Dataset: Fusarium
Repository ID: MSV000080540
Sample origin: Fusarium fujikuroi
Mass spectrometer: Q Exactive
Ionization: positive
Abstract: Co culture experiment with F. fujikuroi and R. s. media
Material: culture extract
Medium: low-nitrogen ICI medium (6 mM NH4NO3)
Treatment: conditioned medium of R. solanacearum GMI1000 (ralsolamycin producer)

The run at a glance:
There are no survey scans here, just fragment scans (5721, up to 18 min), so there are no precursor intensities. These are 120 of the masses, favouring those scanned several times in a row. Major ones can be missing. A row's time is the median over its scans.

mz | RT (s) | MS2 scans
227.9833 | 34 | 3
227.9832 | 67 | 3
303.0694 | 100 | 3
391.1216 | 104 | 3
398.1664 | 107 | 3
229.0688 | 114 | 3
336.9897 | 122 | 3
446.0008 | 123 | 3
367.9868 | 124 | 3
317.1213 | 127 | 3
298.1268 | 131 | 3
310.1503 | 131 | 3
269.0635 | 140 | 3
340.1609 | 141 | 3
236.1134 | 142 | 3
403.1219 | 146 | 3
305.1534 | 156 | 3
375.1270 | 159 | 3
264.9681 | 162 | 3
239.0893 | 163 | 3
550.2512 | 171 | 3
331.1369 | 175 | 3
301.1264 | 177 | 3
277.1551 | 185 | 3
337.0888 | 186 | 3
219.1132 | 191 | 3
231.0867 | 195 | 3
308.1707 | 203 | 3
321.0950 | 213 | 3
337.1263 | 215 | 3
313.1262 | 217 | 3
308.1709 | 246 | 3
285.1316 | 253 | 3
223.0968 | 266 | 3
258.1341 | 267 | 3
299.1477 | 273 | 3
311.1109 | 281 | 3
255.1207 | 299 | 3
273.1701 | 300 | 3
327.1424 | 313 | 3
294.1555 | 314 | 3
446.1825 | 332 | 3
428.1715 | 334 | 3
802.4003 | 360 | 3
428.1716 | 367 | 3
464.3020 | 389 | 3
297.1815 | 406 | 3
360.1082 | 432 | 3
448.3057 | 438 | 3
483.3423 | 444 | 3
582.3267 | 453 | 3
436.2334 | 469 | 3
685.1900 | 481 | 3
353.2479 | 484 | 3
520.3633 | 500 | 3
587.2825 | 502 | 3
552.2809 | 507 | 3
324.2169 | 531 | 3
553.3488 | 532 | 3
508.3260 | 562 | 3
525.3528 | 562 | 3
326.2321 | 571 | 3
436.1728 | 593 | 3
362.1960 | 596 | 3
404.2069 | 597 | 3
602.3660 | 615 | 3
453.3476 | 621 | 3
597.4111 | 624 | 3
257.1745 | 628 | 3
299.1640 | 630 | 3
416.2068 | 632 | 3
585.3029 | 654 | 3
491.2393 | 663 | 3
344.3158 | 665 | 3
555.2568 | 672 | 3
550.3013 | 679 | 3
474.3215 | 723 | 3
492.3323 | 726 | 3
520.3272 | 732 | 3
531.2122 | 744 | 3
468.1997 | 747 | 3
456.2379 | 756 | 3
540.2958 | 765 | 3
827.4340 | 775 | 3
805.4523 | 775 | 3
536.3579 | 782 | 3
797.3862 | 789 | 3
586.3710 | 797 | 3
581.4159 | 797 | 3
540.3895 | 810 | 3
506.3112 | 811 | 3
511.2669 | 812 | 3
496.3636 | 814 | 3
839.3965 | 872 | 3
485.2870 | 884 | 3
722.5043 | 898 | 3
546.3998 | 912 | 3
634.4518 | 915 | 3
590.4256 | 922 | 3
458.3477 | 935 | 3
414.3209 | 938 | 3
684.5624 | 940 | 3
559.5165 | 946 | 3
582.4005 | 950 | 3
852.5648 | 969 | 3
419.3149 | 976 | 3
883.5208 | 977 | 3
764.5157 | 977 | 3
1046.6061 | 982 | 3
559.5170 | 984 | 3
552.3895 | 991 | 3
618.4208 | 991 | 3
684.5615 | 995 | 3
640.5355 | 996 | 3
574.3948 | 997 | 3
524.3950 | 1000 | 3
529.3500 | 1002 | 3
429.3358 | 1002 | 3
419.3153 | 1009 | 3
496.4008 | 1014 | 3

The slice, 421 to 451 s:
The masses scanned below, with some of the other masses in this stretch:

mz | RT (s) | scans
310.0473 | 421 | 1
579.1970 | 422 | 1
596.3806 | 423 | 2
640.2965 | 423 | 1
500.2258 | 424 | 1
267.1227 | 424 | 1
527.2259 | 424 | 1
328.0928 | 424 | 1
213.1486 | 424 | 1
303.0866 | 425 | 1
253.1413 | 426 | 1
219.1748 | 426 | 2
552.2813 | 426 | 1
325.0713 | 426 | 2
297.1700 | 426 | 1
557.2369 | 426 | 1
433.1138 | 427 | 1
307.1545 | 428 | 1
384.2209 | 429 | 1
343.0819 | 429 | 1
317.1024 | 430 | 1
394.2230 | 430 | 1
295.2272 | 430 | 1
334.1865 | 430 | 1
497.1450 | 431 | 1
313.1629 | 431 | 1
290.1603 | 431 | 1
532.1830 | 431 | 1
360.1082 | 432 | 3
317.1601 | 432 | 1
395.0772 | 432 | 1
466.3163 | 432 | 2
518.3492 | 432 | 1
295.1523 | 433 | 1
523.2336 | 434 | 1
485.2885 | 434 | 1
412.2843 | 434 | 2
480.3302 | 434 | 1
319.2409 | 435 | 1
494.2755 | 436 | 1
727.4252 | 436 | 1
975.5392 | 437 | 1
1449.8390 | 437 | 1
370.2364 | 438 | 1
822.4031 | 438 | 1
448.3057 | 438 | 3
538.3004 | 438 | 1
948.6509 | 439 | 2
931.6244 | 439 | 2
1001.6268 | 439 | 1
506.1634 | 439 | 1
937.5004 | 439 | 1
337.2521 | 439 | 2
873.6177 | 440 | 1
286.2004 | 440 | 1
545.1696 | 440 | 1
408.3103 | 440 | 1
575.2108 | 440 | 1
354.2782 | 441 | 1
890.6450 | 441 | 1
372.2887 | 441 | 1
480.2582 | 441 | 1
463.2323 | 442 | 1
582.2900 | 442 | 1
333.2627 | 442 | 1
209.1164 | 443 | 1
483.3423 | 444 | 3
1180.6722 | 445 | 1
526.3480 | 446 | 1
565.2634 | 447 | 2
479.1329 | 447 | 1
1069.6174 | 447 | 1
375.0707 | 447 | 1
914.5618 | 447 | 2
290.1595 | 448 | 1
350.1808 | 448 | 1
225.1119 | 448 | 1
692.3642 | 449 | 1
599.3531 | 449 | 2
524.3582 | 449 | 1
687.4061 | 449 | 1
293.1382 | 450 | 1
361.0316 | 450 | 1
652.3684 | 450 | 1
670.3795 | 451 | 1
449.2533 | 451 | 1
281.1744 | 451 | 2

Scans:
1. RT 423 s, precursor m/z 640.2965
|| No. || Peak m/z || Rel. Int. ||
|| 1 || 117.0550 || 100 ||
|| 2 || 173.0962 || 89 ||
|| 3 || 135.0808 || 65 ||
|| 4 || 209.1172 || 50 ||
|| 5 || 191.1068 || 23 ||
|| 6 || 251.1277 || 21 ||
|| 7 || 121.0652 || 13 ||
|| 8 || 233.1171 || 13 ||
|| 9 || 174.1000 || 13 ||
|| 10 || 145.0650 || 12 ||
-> Likely formula C31H42O13 ([M+NH4]+, ion C31H46NO13+). Estimated probability 0.96. Likely class: Benzene and substituted derivatives.
Fragment ions: 251.1277 = C14H19O4+; 233.1171 = C14H17O3+; 209.1172 = C12H17O3+; 191.1068 = C12H15O2+; 173.0962 = C12H13O+; 145.0650 = C10H9O+; 135.0808 = C9H11O+; 121.0652 = C8H9O+; 117.0550 = C5H9O3+

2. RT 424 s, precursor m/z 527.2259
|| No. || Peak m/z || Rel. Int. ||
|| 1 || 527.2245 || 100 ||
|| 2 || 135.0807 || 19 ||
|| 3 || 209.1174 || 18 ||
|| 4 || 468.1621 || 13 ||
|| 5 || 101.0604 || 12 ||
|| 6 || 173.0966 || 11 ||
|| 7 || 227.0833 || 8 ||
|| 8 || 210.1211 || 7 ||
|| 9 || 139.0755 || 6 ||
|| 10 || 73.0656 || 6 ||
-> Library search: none. Formula: undetermined. Small ions: 135.0807 C9H11O+, 101.0604 C5H9O2+, 73.0656 C4H9O+.

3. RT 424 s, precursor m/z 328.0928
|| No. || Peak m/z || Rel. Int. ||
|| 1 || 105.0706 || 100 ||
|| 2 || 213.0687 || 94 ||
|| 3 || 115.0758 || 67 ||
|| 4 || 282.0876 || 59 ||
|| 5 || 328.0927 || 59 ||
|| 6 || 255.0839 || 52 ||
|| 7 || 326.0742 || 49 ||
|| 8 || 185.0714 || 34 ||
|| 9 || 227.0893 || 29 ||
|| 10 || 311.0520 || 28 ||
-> Likely formula C16H13N3O5 ([M+H]+, ion C16H14N3O5+).

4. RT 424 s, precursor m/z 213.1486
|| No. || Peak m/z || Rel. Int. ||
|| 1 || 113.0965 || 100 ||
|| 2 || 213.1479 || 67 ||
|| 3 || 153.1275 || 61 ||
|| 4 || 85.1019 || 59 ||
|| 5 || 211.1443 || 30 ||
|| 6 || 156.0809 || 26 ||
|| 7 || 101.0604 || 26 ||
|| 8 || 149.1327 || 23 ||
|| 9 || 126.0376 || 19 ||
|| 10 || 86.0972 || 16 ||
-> Formula only (level 4): ion C12H21O3+; adduct uncertain.
Fragment ions: 153.1275 = C10H17O+; 149.1327 = C11H17+; 113.0965 = C7H13O+; 101.0604 = C5H9O2+; 85.1019 = C6H13+

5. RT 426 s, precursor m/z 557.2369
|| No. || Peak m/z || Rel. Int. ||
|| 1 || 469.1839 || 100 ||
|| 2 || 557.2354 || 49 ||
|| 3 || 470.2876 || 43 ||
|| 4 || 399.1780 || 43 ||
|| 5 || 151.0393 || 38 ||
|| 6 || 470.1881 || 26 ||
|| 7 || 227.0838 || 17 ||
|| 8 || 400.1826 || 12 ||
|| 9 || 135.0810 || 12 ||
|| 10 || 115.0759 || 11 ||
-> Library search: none. Formula: undetermined. Small ions: 135.0810 C9H11O+, 115.0759 C6H11O2+.

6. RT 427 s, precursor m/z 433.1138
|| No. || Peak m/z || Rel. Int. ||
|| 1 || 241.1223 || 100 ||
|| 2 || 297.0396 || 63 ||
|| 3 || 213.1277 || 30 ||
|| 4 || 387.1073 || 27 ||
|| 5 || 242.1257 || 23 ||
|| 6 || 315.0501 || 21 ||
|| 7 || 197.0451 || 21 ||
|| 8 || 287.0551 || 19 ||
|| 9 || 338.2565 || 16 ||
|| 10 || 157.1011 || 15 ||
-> Precursor ion composition C21H21O10+; no structure assigned.
Fragment ions: 387.1073 = C20H19O8+; 315.0501 = C16H11O7+; 297.0396 = C16H9O6+; 287.0551 = C15H11O6+; 241.1223 = C16H17O2+; 213.1277 = C15H17O+; 197.0451 = C9H9O5+; 157.1011 = C12H13+

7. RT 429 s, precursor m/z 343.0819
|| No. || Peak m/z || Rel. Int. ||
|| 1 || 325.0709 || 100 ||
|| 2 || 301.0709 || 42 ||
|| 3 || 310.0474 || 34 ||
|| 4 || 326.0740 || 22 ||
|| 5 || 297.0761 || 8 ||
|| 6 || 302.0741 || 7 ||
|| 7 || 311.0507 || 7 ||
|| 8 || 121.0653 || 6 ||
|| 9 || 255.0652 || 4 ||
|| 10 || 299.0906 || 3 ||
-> Likely formula C18H14O7 ([M+H]+, ion C18H15O7+). Estimated probability 0.88.
Chance of each structure for C18H14O7 [M+H]+: CC(=O)c1c(O)cc(O)cc1Cc1cc2cc(O)cc(O)c2c(=O)o1 (in silico): 0.06; COc1cc2oc3c(c(=O)c2c(O)c1C)-c1ccc(O)cc1OC3O: 0.05; none of these: 0.89
Fragment ions: 325.0709 = C18H13O6+; 310.0474 = C17H10O6+•; 301.0709 = C16H13O6+; 297.0761 = C17H13O5+; 121.0653 = C8H9O+

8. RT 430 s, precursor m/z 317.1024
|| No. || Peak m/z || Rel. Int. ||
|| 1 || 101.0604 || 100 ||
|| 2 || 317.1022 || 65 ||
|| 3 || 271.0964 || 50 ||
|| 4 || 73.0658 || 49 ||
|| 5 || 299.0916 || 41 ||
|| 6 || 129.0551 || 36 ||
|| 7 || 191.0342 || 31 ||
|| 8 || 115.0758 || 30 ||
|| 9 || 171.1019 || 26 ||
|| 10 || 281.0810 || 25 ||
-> Likely formula C17H16O6 ([M+H]+, ion C17H17O6+). Estimated probability 0.85.
Fragment ions: 317.1022 = C17H17O6+ (precursor); 299.0916 = C17H15O5+; 281.0810 = C17H13O4+; 271.0964 = C16H15O4+; 191.0342 = C10H7O4+; 129.0551 = C6H9O3+; 115.0758 = C6H11O2+; 101.0604 = C5H9O2+; 73.0658 = C4H9O+

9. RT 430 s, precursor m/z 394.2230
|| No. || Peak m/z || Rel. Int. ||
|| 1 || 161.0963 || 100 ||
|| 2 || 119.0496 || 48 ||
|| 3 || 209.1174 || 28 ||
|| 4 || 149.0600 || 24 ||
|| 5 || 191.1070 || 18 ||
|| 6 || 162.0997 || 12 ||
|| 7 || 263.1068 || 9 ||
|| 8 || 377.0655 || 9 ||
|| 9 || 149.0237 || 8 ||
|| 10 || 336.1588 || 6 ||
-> Likely formula C21H28O6 ([M+NH4]+, ion C21H32NO6+). Estimated probability 0.94. Likely class: Benzene and substituted derivatives.
Chance of each structure for C21H28O6 [M+NH4]+: Bisphenol A bis(2,3-dihydroxypropyl) ether, CC(C)(c1ccc(OCC(O)CO)cc1)c1ccc(OCC(O)CO)cc1: 0.32; CC(C)(c1ccccc1OCC(O)CO)c1ccccc1OCC(O)CO: 0.04; none of these: 0.64
Fragment ions: 263.1068 = C18H15O2+; 209.1174 = C12H17O3+; 191.1070 = C12H15O2+; 161.0963 = C11H13O+; 149.0600 = C9H9O2+; 149.0237 = C8H5O3+; 119.0496 = C8H7O+

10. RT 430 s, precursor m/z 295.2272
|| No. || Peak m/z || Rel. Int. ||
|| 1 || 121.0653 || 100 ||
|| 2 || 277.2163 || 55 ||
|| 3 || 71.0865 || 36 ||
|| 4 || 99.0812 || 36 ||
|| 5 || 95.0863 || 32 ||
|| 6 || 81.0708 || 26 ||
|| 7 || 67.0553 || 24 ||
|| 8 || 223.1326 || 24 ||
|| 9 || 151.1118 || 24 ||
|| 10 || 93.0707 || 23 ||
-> Likely formula C18H30O3 ([M+H]+, ion C18H31O3+). Estimated probability 0.85.
Fragment ions: 277.2163 = C18H29O2+; 223.1326 = C13H19O3+; 151.1118 = C10H15O+; 121.0653 = C8H9O+; 99.0812 = C6H11O+; 95.0863 = C7H11+; 93.0707 = C7H9+; 81.0708 = C6H9+; 71.0865 = C5H11+; 67.0553 = C5H7+

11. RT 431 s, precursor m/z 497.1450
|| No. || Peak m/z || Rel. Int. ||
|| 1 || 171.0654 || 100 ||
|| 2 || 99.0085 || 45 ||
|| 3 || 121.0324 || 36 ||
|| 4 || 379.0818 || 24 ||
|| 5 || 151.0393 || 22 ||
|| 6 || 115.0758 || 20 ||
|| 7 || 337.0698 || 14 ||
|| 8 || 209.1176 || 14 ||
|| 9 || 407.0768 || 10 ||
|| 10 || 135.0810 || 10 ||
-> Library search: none. Formula: undetermined. Small ions: 135.0810 C9H11O+, 115.0758 C6H11O2+, 99.0085 C4H3O3+.

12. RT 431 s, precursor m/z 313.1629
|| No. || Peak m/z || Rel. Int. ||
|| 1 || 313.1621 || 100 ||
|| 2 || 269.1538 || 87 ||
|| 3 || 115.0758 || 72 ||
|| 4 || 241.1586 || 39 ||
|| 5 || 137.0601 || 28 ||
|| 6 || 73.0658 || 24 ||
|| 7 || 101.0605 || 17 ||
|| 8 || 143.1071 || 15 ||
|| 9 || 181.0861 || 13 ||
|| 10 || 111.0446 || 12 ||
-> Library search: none. Formula: undetermined. Small ions: 143.1071 C8H15O2+, 115.0758 C6H11O2+, 111.0446 C6H7O2+, 101.0605 C5H9O2+.

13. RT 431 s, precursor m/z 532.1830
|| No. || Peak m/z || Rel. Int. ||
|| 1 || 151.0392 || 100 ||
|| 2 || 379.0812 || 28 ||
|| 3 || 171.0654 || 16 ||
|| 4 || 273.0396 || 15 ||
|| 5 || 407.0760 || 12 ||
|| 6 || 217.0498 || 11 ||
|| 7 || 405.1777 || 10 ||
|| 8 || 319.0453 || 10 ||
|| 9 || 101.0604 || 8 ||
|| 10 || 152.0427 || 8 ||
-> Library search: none. Formula: undetermined. Small ions: 101.0604 C5H9O2+.

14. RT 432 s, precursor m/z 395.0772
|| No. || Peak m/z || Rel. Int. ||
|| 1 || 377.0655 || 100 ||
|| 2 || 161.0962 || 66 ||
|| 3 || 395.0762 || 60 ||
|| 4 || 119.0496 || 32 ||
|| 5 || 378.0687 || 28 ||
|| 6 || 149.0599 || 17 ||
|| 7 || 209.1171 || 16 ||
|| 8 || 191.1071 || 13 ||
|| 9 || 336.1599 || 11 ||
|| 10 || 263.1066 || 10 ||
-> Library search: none. Tentative formulas, best first: C21H15O8+ 0.72. Under C21H15O8+: assigned product ions: 377.0655 C21H13O7+, 263.1066 C18H15O2+, 149.0599 C9H9O2+, 119.0496 C8H7O+.

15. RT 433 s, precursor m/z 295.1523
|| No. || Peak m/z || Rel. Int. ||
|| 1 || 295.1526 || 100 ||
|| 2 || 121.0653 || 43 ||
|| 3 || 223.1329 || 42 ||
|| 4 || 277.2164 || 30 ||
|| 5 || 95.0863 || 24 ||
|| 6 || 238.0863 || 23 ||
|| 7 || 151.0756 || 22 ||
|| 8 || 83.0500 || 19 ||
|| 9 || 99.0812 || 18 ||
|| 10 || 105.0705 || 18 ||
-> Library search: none. Formula: undetermined. Small ions: 105.0705 C8H9+, 99.0812 C6H11O+, 95.0863 C7H11+, 83.0500 C5H7O+.

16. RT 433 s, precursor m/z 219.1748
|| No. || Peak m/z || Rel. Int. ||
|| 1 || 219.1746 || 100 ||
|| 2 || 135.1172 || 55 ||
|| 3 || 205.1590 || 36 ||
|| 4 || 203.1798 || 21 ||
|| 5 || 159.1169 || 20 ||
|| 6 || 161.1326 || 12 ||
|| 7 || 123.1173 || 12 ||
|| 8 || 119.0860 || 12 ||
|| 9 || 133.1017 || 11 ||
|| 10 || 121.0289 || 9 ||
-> Ion formula probably C15H23O+. Estimated probability 0.78.
Fragment ions: 219.1746 = C15H23O+ (precursor); 205.1590 = C14H21O+; 161.1326 = C12H17+; 159.1169 = C12H15+; 135.1172 = C10H15+; 133.1017 = C10H13+; 123.1173 = C9H15+; 119.0860 = C9H11+

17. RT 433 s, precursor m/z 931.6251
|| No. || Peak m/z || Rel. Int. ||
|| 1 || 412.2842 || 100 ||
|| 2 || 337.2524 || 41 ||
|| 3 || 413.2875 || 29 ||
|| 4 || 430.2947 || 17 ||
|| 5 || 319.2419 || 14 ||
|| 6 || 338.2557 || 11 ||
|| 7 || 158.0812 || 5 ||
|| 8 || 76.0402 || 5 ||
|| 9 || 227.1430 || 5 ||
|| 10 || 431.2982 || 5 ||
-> Composition C52H87N2O12+; not identified further. Estimated probability 1.00. Likely class: Steroids and steroid derivatives.
Fragment ions: 430.2947 = C26H40NO4+; 412.2842 = C26H38NO3+; 337.2524 = C24H33O+; 319.2419 = C24H31+; 227.1430 = C16H19O+; 158.0812 = C7H12NO3+; 76.0402 = C2H6NO2+

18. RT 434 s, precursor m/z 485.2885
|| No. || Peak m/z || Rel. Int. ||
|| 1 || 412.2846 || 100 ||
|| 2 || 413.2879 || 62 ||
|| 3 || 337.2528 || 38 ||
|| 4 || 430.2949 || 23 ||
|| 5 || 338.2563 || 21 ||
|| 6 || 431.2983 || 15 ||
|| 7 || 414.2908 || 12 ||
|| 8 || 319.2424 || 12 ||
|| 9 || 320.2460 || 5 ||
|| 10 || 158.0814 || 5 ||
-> Composition C27H42NaO6+; not identified further. This ion alone may not settle the call. Estimated probability 0.92.
Fragment ions: 412.2846 = C23H40O6+•; 319.2424 = C24H31+

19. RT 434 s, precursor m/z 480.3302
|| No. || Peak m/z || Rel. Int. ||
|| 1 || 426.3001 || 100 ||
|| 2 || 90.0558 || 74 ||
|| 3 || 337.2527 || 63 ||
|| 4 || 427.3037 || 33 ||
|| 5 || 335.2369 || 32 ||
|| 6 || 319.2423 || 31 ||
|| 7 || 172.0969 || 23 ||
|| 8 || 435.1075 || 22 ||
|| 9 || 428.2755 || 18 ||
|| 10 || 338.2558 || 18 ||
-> Level 3: C27H45NO6 | [M+H]+ | Ala-CA or isomer | CC(NC(=O)CCC(C)C1CCC2C3C(O)CC4CC(O)CCC4(C)C3CC(O)C12C)C(=O)O Alternative with the same formula: Cholylsarcosine (CC(CCC(=O)N(C)CC(=O)O)C1CCC2C3C(O)CC4CC(O)CCC4(C)C3CC(O)C12C).
Fragment ions: 426.3001 = C27H40NO3+; 337.2527 = C24H33O+; 319.2423 = C24H31+; 172.0969 = C8H14NO3+; 90.0558 = C3H8NO2+

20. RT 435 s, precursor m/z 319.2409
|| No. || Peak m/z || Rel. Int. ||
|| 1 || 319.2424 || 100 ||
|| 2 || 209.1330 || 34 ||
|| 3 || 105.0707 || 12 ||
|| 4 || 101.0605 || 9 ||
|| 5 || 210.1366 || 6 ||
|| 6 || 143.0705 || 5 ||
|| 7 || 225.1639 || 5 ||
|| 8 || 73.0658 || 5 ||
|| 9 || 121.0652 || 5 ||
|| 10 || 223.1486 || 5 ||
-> Composition C24H31+; not identified further. May be an in-source fragment. Estimated probability 0.95.
Fragment ions: 319.2424 = C24H31+ (precursor); 225.1639 = C17H21+; 223.1486 = C17H19+; 209.1330 = C16H17+; 105.0707 = C8H9+

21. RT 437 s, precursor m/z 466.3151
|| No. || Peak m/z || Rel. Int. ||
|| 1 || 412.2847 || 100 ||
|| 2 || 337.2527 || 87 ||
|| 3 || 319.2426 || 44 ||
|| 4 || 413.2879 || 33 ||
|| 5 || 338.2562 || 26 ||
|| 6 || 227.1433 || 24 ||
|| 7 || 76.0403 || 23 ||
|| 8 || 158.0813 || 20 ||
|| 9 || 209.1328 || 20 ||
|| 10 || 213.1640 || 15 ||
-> C26H43NO6, [M+H]+: glycocholic acid or an isomer (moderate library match). CC(CCC(=O)NCC(=O)O)C1CCC2C3C(O)CC4CC(O)CCC4(C)C3CC(O)C12C. Class: Steroids and steroid derivatives.
Fragment ions: 412.2847 = C26H38NO3+; 337.2527 = C24H33O+; 319.2426 = C24H31+; 227.1433 = C16H19O+; 213.1640 = C16H21+; 209.1328 = C16H17+; 158.0813 = C7H12NO3+; 76.0403 = C2H6NO2+

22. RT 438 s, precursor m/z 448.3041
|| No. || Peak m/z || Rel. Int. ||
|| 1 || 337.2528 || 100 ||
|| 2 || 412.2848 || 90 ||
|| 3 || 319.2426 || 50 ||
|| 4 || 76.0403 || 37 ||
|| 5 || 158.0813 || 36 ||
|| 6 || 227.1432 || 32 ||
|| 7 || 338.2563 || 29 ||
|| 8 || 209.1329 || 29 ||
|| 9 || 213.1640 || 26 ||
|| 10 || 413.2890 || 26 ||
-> Putatively glycocholic acid (C26H43NO6, [M+H-H2O]+): CC(CCC(=O)NCC(=O)O)C1CCC2C3C(O)CC4CC(O)CCC4(C)C3CC(O)C12C Isomers are not excluded. Belongs to Lipids and lipid-like molecules / Steroids and steroid derivatives.
Fragment ions: 412.2848 = C26H38NO3+; 337.2528 = C24H33O+; 319.2426 = C24H31+; 227.1432 = C16H19O+; 213.1640 = C16H21+; 209.1329 = C16H17+; 158.0813 = C7H12NO3+

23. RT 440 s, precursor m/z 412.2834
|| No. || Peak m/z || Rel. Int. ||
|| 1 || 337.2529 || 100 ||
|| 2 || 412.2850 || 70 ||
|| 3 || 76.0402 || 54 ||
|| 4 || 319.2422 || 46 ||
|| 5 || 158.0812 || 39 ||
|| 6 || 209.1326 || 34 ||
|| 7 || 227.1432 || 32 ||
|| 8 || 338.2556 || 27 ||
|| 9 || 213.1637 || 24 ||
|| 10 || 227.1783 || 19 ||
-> Composition C26H38NO3+; not identified further. Estimated probability 0.99. Likely class: Steroids and steroid derivatives. May be an in-source fragment.
Fragment ions: 412.2850 = C26H38NO3+ (precursor); 337.2529 = C24H33O+; 319.2422 = C24H31+; 227.1432 = C16H19O+; 213.1637 = C16H21+; 209.1326 = C16H17+; 158.0812 = C7H12NO3+; 76.0402 = C2H6NO2+

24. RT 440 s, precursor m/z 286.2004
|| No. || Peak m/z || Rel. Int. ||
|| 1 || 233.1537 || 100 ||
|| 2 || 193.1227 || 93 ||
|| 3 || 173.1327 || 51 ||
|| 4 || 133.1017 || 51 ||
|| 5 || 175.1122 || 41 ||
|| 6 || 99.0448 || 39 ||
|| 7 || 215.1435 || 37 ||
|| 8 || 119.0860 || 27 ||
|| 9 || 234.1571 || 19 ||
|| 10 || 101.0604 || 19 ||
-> Likely formula C15H24O4 ([M+NH4]+, ion C15H28NO4+). Estimated probability 0.91.
Fragment ions: 233.1537 = C15H21O2+; 215.1435 = C15H19O+; 193.1227 = C12H17O2+; 175.1122 = C12H15O+; 173.1327 = C13H17+; 133.1017 = C10H13+; 119.0860 = C9H11+; 101.0604 = C5H9O2+; 99.0448 = C5H7O2+

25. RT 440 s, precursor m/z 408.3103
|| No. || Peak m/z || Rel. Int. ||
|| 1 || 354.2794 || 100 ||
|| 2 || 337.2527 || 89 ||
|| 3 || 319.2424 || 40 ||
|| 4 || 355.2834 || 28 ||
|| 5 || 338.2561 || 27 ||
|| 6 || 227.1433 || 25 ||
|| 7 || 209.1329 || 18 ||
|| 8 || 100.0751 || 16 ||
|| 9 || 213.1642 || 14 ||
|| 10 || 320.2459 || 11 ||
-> Likely formula C24H41NO4 ([M+H]+, ion C24H42NO4+). Estimated probability 0.90. Likely class: Steroids and steroid derivatives.
Chance of each structure for C24H41NO4 [M+H]+: CC(CCC(N)=O)C1CCC2C3C(O)CC4CC(O)CCC4(C)C3CC(O)C12C: 0.45; CC(CCC(=O)O)C1CCC2C3C(O)CC4CC(N)CCC4(C)C3CC(O)C12C: 0.05; none of these: 0.50
Fragment ions: 354.2794 = C24H36NO+; 337.2527 = C24H33O+; 319.2424 = C24H31+; 213.1642 = C16H21+; 209.1329 = C16H17+; 100.0751 = C5H10NO+

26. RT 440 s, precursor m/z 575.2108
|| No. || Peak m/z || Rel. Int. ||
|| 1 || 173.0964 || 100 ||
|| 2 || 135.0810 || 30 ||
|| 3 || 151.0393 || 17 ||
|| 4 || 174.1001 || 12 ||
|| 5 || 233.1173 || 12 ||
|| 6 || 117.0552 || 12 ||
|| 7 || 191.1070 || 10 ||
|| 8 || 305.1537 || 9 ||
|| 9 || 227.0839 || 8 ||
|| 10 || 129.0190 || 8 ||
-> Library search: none. Formula: undetermined. Small ions: 135.0810 C9H11O+, 129.0190 C5H5O4+, 117.0552 C5H9O3+.

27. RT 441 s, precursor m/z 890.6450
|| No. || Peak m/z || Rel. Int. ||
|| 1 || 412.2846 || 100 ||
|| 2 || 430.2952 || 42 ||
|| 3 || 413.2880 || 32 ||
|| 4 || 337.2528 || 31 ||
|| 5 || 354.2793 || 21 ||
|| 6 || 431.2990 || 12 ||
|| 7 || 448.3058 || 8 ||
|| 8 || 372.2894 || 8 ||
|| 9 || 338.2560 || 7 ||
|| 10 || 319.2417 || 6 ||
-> Ion formula probably C50H88N3O10+. This ion alone may not settle the call. Estimated probability 0.58.
Fragment ions: 448.3058 = C26H42NO5+; 430.2952 = C26H40NO4+; 412.2846 = C26H38NO3+; 372.2894 = C24H38NO2+; 354.2793 = C24H36NO+; 337.2528 = C24H33O+; 319.2417 = C24H31+

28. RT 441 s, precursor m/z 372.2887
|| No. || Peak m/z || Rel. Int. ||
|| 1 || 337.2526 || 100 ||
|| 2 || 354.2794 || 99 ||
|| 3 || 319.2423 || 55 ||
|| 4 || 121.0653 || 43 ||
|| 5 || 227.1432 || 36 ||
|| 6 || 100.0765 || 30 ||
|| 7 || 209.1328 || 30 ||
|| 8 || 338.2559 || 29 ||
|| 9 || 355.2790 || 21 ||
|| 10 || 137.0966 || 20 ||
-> Elutes with scan 25, and the two masses fit one molecule, C24H41NO4, as [M+H]+ there and [M+H-2H2O]+ here. So this ion is probably C24H38NO2+.
Fragment ions: 354.2794 = C24H36NO+; 337.2526 = C24H33O+; 319.2423 = C24H31+; 227.1432 = C16H19O+; 100.0765 = C5H10NO+

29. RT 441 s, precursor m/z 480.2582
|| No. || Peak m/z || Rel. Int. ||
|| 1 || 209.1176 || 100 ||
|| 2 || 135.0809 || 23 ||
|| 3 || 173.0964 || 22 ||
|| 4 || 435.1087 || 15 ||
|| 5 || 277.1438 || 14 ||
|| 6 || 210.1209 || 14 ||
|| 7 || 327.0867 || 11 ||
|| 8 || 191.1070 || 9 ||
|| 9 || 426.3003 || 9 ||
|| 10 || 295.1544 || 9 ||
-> Likely formula C25H34O8 ([M+NH4]+, ion C25H38NO8+). Estimated probability 0.79.
Fragment ions: 295.1544 = C16H23O5+; 277.1438 = C16H21O4+; 209.1176 = C12H17O3+; 191.1070 = C12H15O2+; 173.0964 = C12H13O+; 135.0809 = C9H11O+

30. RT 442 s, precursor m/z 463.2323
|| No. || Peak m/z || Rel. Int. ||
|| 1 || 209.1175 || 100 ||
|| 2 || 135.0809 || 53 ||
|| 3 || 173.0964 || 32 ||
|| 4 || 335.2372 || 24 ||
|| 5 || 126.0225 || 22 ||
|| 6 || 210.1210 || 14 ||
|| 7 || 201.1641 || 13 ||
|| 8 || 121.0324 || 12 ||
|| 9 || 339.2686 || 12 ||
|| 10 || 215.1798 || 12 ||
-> Elutes with scan 29, and the two masses fit one molecule, C25H34O8, as [M+NH4]+ there and [M+H]+ here. The ion is then C25H35O8+.
Fragment ions: 215.1798 = C16H23+; 209.1175 = C12H17O3+; 201.1641 = C15H21+; 173.0964 = C12H13O+; 135.0809 = C9H11O+

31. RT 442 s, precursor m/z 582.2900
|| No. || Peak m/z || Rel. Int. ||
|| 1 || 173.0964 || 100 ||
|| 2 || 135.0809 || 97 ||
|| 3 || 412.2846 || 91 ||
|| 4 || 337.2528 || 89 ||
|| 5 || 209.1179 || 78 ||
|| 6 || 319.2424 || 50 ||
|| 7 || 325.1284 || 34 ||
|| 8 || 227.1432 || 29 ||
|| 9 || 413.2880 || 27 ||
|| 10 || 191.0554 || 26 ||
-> Composition C29H44NO11+; not identified further. Estimated probability 0.95. Likely class: Benzene and substituted derivatives.
Fragment ions: 412.2846 = C26H38NO3+; 337.2528 = C24H33O+; 325.1284 = C16H21O7+; 319.2424 = C24H31+; 227.1432 = C16H19O+; 209.1179 = C12H17O3+; 191.0554 = C7H11O6+; 173.0964 = C12H13O+; 135.0809 = C9H11O+

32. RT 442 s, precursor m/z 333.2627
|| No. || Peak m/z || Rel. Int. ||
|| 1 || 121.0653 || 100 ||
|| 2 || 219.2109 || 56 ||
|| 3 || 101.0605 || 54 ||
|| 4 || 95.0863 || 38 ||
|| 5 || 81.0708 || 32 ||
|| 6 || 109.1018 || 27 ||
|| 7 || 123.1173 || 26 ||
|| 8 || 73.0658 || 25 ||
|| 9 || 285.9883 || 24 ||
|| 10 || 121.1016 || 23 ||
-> Likely formula C18H36O5 ([M+H]+, ion C18H37O5+). Estimated probability 0.87.
Fragment ions: 219.2109 = C16H27+; 123.1173 = C9H15+; 121.1016 = C9H13+; 121.0653 = C8H9O+; 109.1018 = C8H13+; 101.0605 = C5H9O2+; 95.0863 = C7H11+; 81.0708 = C6H9+; 73.0658 = C4H9O+

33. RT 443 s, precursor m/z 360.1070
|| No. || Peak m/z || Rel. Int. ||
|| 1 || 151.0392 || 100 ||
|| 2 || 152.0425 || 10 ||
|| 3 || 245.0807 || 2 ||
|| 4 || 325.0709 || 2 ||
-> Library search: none. Tentative formulas, best first: C18H18NO7+ 0.82.

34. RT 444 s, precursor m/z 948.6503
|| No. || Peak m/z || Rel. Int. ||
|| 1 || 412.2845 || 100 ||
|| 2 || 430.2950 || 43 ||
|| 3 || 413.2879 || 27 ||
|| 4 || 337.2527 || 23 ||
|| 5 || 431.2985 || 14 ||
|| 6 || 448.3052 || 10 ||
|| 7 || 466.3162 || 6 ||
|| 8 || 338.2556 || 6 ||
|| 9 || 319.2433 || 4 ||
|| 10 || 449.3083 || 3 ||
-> Elutes with scan 22, and together they fit one molecule, C26H43NO6, as [M+H-H2O]+ there and [2M+NH4]+ here. Likely glycocholic acid, CC(CCC(=O)NCC(=O)O)C1CCC2C3C(O)CC4CC(O)CCC4(C)C3CC(O)C12C (C26H43NO6, [2M+NH4]+). Estimated probability 0.82. Likely class: Steroids and steroid derivatives. This ion alone may not settle the call.
Fragment ions: 466.3162 = C26H44NO6+; 430.2950 = C26H40NO4+; 412.2845 = C26H38NO3+; 337.2527 = C24H33O+; 319.2433 = C24H31+

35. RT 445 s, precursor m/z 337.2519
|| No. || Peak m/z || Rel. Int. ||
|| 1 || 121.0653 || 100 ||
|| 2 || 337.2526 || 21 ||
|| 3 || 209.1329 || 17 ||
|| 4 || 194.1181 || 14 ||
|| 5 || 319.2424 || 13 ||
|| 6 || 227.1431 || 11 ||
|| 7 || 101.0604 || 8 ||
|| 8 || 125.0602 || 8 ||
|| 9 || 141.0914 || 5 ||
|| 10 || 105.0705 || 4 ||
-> Ion formula probably C24H33O+. May be an in-source fragment. Estimated probability 0.69.
Fragment ions: 337.2526 = C24H33O+ (precursor); 319.2424 = C24H31+; 227.1431 = C16H19O+; 209.1329 = C16H17+; 121.0653 = C8H9O+; 105.0705 = C8H9+

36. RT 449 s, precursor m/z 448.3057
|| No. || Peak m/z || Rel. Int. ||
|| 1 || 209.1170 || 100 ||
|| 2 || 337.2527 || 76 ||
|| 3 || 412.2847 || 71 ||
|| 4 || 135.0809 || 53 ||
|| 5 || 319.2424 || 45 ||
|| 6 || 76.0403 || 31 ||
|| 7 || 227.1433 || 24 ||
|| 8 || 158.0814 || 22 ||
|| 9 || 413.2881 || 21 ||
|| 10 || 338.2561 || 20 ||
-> [M+H-H2O]+ of C26H43NO6; probably glycocholic acid, CC(CCC(=O)NCC(=O)O)C1CCC2C3C(O)CC4CC(O)CCC4(C)C3CC(O)C12C or a near isomer. Estimated probability 0.77. Likely class: Steroids and steroid derivatives.
Fragment ions: 412.2847 = C26H38NO3+; 337.2527 = C24H33O+; 319.2424 = C24H31+; 227.1433 = C16H19O+; 209.1170 = C12H17O3+; 158.0814 = C7H12NO3+; 135.0809 = C9H11O+; 76.0403 = C2H6NO2+

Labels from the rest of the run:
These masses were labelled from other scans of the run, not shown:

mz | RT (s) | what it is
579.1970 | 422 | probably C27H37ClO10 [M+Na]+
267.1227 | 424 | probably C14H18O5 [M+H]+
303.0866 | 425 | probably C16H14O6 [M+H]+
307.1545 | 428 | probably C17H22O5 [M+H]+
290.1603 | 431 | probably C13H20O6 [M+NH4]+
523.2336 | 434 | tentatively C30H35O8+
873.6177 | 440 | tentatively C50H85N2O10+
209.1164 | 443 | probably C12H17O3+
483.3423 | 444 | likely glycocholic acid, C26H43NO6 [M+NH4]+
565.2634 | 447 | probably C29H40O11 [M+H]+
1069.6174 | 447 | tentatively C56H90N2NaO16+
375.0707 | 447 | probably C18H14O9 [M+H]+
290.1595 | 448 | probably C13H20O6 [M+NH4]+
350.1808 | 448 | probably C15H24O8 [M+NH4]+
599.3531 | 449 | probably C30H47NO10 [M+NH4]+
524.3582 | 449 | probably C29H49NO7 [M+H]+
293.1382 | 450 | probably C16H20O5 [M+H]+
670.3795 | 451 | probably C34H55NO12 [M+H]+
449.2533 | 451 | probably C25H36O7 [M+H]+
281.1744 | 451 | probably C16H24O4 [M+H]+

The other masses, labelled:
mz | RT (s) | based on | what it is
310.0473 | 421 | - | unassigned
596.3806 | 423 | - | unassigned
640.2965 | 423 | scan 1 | probably C31H42O13 [M+NH4]+
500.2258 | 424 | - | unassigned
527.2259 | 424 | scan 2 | unassigned
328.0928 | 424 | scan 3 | probably C16H13N3O5 [M+H]+
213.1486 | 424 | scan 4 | C12H21O3+
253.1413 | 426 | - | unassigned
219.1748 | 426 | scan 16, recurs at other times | tentatively C15H23O+ (perhaps background, or a peak's tail)
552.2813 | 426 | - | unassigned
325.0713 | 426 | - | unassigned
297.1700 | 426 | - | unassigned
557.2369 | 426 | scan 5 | unassigned
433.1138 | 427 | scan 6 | C21H21O10+
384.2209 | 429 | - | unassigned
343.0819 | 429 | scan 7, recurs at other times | probably C18H14O7 [M+H]+ (perhaps background, or a peak's tail)
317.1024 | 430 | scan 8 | probably C17H16O6 [M+H]+
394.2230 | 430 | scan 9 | probably C21H28O6 [M+NH4]+
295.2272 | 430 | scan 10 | probably C18H30O3 [M+H]+
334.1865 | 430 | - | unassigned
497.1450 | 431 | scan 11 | unassigned
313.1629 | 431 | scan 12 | unassigned
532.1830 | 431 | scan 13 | unassigned
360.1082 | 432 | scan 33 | unassigned
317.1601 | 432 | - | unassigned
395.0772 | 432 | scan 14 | unassigned
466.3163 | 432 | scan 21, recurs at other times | tentatively glycocholic acid or an isomer, C26H43NO6 [M+H]+ (perhaps background, or a peak's tail)
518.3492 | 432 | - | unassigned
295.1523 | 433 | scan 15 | unassigned
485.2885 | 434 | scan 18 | probably C27H42NaO6+
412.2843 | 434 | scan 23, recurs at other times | C26H38NO3+ (perhaps background, or a peak's tail)
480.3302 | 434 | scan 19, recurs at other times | tentatively Ala-CA or an isomer, C27H45NO6 [M+H]+ (perhaps background, or a peak's tail)
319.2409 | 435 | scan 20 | probably C24H31+
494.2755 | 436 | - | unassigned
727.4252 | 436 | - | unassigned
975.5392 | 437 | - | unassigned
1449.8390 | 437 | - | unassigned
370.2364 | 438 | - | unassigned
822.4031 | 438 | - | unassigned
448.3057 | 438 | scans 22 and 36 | putatively glycocholic acid, C26H43NO6 [M+H-H2O]+
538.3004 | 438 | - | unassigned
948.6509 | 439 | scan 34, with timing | probably [2M+NH4]+ of the molecule that gives 448.3057 (putatively glycocholic acid)
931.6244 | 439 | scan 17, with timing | probably [2M+H]+ of the molecule that gives 448.3057 (putatively glycocholic acid)
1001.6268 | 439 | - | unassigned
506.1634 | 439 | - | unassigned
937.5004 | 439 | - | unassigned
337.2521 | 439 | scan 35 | tentatively C24H33O+
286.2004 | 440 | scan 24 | probably C15H24O4 [M+NH4]+
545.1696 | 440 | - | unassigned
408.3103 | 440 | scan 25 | probably C24H41NO4 [M+H]+
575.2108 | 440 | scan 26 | unassigned
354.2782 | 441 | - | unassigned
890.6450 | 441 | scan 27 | tentatively C50H88N3O10+
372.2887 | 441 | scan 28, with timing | probably [M+H-2H2O]+ of the molecule that gives 408.3103 (C24H41NO4)
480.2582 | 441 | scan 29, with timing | probably [M+NH4]+ of the molecule that gives 463.2323 (C25H34O8)
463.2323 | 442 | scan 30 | probably C25H34O8 [M+H]+
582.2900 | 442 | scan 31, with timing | probably [M+NH4]+ of the molecule that gives 565.2634 (C29H40O11)
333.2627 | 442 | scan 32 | probably C18H36O5 [M+H]+
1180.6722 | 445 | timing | probably [2M+NH4]+ of the molecule that gives 599.3531 (C30H47NO10)
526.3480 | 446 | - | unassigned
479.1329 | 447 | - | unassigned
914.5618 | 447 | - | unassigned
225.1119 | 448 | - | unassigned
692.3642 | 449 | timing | probably [M+Na]+ of the molecule that gives 670.3795 (C34H55NO12)
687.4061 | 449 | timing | probably [M+NH4]+ of the molecule that gives 670.3795 (C34H55NO12)
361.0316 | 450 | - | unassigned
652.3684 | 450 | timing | probably [M+H-H2O]+ of the molecule that gives 670.3795 (C34H55NO12)

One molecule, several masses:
- At 438 s, 3 masses probably come from one molecule, putatively glycocholic acid (C26H43NO6): 448.3057 [M+H-H2O]+, 931.6244 [2M+H]+ and 948.6509 [2M+NH4]+.
- At 440 s, 2 masses probably come from one molecule, C24H41NO4: 408.3103 [M+H]+ and 372.2887 [M+H-2H2O]+.
- At 442 s, 2 masses probably come from one molecule, C25H34O8: 463.2323 [M+H]+ and 480.2582 [M+NH4]+.
- At 447 s, 2 masses probably come from one molecule, C29H40O11: 565.2634 [M+H]+ and 582.2900 [M+NH4]+.
- At 449 s, 2 masses probably come from one molecule, C30H47NO10: 599.3531 [M+NH4]+ and 1180.6722 [2M+NH4]+.
- At 451 s, 4 masses probably come from one molecule, C34H55NO12: 670.3795 [M+H]+, 692.3642 [M+Na]+, 687.4061 [M+NH4]+ and 652.3684 [M+H-H2O]+.